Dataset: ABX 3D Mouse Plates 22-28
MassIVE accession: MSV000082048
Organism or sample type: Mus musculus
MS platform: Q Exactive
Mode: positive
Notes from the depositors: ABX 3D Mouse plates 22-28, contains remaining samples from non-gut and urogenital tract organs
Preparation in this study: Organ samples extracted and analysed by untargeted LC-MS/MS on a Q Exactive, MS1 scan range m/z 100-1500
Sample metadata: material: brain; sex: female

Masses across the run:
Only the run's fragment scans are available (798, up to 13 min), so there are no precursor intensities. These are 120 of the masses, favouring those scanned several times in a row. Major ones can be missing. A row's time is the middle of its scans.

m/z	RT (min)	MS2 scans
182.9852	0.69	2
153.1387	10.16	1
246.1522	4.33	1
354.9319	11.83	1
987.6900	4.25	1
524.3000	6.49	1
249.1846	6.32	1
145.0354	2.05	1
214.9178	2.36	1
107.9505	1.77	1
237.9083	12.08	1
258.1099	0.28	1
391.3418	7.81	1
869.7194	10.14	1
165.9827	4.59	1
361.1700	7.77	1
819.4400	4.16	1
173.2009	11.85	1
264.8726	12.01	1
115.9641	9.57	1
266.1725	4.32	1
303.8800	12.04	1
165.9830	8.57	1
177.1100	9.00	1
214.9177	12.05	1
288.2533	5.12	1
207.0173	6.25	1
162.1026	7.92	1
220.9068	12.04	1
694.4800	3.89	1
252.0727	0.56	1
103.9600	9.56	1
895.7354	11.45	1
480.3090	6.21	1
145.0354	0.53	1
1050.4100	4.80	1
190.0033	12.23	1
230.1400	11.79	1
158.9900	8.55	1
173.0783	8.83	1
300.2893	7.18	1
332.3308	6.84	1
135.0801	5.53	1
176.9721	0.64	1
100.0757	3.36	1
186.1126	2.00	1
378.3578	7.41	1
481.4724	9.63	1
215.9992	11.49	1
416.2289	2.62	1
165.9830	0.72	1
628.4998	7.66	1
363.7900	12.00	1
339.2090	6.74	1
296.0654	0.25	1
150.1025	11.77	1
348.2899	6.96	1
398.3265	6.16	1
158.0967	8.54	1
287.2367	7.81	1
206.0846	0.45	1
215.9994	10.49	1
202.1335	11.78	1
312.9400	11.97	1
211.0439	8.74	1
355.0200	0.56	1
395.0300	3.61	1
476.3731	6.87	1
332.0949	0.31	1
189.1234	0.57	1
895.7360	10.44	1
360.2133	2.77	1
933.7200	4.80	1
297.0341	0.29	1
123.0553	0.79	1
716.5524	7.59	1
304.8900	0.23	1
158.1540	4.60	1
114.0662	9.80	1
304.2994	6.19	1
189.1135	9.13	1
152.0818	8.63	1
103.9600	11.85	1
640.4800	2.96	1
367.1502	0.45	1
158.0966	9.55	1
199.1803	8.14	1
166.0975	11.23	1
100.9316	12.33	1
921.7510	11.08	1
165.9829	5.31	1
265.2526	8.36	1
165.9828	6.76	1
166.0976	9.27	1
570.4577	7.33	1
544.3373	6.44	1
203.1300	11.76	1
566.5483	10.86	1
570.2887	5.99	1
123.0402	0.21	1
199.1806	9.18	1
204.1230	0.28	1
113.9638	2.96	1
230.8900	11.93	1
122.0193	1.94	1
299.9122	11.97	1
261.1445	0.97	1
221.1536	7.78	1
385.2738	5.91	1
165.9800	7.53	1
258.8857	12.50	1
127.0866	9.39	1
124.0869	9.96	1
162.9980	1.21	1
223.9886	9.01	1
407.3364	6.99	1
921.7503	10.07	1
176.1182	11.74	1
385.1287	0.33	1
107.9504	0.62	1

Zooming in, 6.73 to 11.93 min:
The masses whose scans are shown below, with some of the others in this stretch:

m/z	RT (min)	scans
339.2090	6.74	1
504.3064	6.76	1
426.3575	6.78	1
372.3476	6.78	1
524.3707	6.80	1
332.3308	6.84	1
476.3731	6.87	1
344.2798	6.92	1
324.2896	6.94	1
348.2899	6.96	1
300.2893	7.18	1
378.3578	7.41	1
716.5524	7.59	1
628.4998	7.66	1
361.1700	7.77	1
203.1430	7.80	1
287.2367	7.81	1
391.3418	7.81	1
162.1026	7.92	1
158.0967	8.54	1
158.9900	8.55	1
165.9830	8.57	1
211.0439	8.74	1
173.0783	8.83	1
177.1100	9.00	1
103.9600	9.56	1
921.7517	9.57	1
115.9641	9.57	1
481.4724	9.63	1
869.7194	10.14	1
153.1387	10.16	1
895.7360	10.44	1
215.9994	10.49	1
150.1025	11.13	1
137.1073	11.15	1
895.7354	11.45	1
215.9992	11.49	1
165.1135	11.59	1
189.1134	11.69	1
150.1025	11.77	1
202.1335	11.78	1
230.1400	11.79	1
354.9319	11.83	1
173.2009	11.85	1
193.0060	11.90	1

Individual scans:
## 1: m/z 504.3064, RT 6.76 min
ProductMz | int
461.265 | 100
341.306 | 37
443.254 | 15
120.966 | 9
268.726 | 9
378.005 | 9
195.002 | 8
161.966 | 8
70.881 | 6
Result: LPE 18:0, C23H48NO7P, [M+Na]+ (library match). Belongs to lysophosphatidylethanolamine.
Fragment ions:
  m/z 461.265 C21H43NaO7P+ (C2H5N lost)
  m/z 443.254 C21H41NaO6P+ (C2H7NO lost)
  m/z 341.306 C21H41O3+ (C2H7NNaO4P lost)

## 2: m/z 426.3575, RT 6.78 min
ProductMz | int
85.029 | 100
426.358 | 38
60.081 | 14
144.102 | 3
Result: The ion is C25H48NO4+. Likely class: Fatty Acyls.
Fragment ions:
  m/z 426.358 C25H48NO4+ (precursor)
  m/z 85.029 C4H5O2+
  m/z 60.081 C3H10N+

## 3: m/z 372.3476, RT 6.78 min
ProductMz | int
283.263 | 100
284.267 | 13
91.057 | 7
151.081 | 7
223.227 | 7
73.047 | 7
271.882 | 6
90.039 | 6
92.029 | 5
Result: The ion is C22H46NO3+.
Fragment ions:
  m/z 283.263 C18H35O2+ (C4H11NO lost)

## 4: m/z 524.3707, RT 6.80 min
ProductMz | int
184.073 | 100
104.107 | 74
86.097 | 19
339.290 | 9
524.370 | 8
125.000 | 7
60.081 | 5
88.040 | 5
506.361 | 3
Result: Level 3: LPC 18:0 | C26H54NO7P | [M+H]+.
Fragment ions:
  m/z 524.370 C26H55NO7P+ (precursor)
  m/z 339.290 C21H39O3+
  m/z 184.073 C5H15NO4P+
  m/z 125.000 C2H6O4P+
  m/z 104.107 C5H14NO+
  m/z 88.040 C3H6NO2+
  m/z 86.097 C5H12N+
  m/z 60.081 C3H10N+

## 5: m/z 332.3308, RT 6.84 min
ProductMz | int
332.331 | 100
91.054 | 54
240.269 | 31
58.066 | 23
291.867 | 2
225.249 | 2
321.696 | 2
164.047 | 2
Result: The ion is C23H42N+. Likely class: Benzene and substituted derivatives.
Fragment ions:
  m/z 332.331 C23H42N+ (precursor)
  m/z 240.269 C16H34N+ (C7H8 lost)
  m/z 91.054 C7H7+
  m/z 58.066 C3H8N+

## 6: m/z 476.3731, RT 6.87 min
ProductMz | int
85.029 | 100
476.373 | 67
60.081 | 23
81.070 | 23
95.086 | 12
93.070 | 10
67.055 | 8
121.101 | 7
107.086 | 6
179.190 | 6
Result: The ion is C29H50NO4+. Likely class: Fatty Acyls.
Fragment ions:
  m/z 476.373 C29H50NO4+ (precursor)
  m/z 121.101 C9H13+
  m/z 107.086 C8H11+
  m/z 95.086 C7H11+
  m/z 93.070 C7H9+
  m/z 85.029 C4H5O2+
  m/z 81.070 C6H9+
  m/z 67.055 C5H7+
  m/z 60.081 C3H10N+

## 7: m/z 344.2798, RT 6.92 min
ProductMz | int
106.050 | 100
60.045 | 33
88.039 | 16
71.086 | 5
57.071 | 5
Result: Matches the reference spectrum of Ser-C16:0. Formula C19H37NO4, ion [M+H]+, structure CCCCCCCCCCCCCCCC(=O)NC(CO)C(=O)O. Chain, branch and double-bond positions are not determined.
Fragment ions:
  m/z 106.050 C3H8NO3+
  m/z 88.039 C3H6NO2+
  m/z 71.086 C5H11+
  m/z 60.045 C2H6NO+
  m/z 57.071 C4H9+

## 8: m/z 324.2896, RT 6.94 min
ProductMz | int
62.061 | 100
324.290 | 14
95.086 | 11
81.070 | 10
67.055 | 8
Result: Lipid NAE 18:2 (C20H37NO2, [M+H]+); chains and positions are not fixed.
Fragment ions:
  m/z 324.290 C20H38NO2+ (precursor)
  m/z 95.086 C7H11+
  m/z 81.070 C6H9+
  m/z 67.055 C5H7+
  m/z 62.061 C2H8NO+

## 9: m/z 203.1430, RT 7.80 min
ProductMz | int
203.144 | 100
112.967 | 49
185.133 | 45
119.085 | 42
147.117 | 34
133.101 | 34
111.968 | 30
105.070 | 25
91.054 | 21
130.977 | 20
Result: The ion is C14H19O+.
Fragment ions:
  m/z 203.144 C14H19O+ (precursor)
  m/z 185.133 C14H17+ (H2O lost)
  m/z 147.117 C11H15+ (C3H4O lost)
  m/z 133.101 C10H13+ (C4H6O lost)
  m/z 119.085 C9H11+ (C5H8O lost)
  m/z 105.070 C8H9+ (C6H10O lost)
  m/z 91.054 C7H7+ (C7H12O lost)

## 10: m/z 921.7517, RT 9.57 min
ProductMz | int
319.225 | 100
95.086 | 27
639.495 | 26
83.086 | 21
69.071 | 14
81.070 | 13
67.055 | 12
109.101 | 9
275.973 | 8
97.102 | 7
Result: Ion formula probably C57H102NaO7+.
Fragment ions:
  m/z 639.495 C39H68NaO5+
  m/z 319.225 C18H32NaO3+
  m/z 109.101 C8H13+
  m/z 97.102 C7H13+
  m/z 95.086 C7H11+
  m/z 83.086 C6H11+
  m/z 81.070 C6H9+
  m/z 69.071 C5H9+
  m/z 67.055 C5H7+

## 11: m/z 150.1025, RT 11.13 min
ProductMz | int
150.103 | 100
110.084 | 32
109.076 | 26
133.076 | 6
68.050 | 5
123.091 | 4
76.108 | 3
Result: The ion is C8H12N3+.
Fragment ions:
  m/z 150.103 C8H12N3+ (precursor)
  m/z 133.076 C8H9N2+ (NH3 lost)
  m/z 123.091 C7H11N2+ (HCN lost)
  m/z 109.076 C6H9N2+ (C2H3N lost)
  m/z 68.050 C4H6N+ (C4H6N2 lost)

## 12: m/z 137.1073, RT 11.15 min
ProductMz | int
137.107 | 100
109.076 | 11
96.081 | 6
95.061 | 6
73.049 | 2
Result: The ion is C8H13N2+.
Fragment ions:
  m/z 137.107 C8H13N2+ (precursor)
  m/z 109.076 C6H9N2+ (C2H4 lost)
  m/z 96.081 C6H10N+ (C2H3N lost)
  m/z 95.061 C5H7N2+ (C3H6 lost)

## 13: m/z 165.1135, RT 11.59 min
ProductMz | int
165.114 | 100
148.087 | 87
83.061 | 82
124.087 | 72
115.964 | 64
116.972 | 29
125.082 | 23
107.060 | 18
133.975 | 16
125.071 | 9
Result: The ion is C8H13N4+.
Fragment ions:
  m/z 165.114 C8H13N4+ (precursor)
  m/z 148.087 C8H10N3+ (NH3 lost)
  m/z 125.082 C5H9N4+ (C3H4 lost)
  m/z 124.087 C6H10N3+ (C2H3N lost)
  m/z 107.060 C6H7N2+ (C2H6N2 lost)
  m/z 83.061 C4H7N2+ (C4H6N2 lost)

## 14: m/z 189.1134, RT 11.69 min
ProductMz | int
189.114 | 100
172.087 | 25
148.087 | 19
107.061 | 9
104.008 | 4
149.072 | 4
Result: The ion is C10H13N4+.
Fragment ions:
  m/z 189.114 C10H13N4+ (precursor)
  m/z 172.087 C10H10N3+ (NH3 lost)
  m/z 148.087 C8H10N3+ (C2H3N lost)
  m/z 107.061 C6H7N2+ (C4H6N2 lost)

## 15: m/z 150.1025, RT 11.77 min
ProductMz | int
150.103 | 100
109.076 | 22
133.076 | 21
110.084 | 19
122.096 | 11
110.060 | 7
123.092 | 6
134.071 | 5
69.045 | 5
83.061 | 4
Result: The ion is C8H12N3+.
Fragment ions:
  m/z 150.103 C8H12N3+ (precursor)
  m/z 134.071 C7H8N3+ (CH4 lost)
  m/z 133.076 C8H9N2+ (NH3 lost)
  m/z 123.092 C7H11N2+ (HCN lost)
  m/z 109.076 C6H9N2+ (C2H3N lost)
  m/z 83.061 C4H7N2+ (C4H5N lost)
  m/z 69.045 C3H5N2+ (C5H7N lost)

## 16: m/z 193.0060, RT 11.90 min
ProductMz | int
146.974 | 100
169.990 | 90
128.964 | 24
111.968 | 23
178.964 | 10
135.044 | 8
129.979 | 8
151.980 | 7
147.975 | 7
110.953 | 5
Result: Likely inorganic or metal-containing ion.

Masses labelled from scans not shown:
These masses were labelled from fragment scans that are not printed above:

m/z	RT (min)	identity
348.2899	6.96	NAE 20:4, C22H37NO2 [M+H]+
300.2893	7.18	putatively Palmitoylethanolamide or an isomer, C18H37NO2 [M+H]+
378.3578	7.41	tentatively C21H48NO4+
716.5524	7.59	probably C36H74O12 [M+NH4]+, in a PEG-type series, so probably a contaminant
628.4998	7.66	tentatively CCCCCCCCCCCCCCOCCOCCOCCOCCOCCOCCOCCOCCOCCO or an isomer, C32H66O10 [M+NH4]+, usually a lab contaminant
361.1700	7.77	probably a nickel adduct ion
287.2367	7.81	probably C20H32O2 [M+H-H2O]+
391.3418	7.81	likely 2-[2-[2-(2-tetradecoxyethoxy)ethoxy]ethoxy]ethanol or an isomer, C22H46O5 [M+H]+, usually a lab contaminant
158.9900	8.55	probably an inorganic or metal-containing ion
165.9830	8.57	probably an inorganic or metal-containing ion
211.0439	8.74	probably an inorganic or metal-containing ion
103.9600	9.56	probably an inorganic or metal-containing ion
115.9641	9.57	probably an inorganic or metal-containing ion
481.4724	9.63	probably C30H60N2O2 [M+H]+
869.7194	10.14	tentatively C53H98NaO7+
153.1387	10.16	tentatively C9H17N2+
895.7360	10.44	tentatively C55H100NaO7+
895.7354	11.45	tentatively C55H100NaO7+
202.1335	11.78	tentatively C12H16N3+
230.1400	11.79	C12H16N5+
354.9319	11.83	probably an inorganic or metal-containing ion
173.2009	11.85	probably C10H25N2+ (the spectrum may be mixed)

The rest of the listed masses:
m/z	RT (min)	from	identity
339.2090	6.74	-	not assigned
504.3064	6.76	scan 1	putatively LPE 18:0, C23H48NO7P [M+Na]+
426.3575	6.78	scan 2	C25H48NO4+
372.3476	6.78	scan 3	C22H46NO3+
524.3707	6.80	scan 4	LPC 18:0, C26H54NO7P [M+H]+
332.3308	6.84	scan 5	C23H42N+
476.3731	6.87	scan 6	C29H50NO4+
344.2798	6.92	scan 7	putatively Ser-C16:0 or an isomer, C19H37NO4 [M+H]+
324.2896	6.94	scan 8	NAE 18:2, C20H37NO2 [M+H]+
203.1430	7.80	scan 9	C14H19O+
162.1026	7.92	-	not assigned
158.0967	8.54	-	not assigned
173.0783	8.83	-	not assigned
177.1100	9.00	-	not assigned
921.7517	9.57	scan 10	tentatively C57H102NaO7+
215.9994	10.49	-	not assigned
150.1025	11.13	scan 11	C8H12N3+
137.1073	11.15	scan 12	C8H13N2+
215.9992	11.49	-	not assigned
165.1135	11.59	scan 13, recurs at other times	C8H13N4+ (perhaps background, or a peak's tail)
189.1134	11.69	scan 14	C10H13N4+
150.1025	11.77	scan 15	C8H12N3+
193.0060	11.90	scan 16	probably an inorganic or metal-containing ion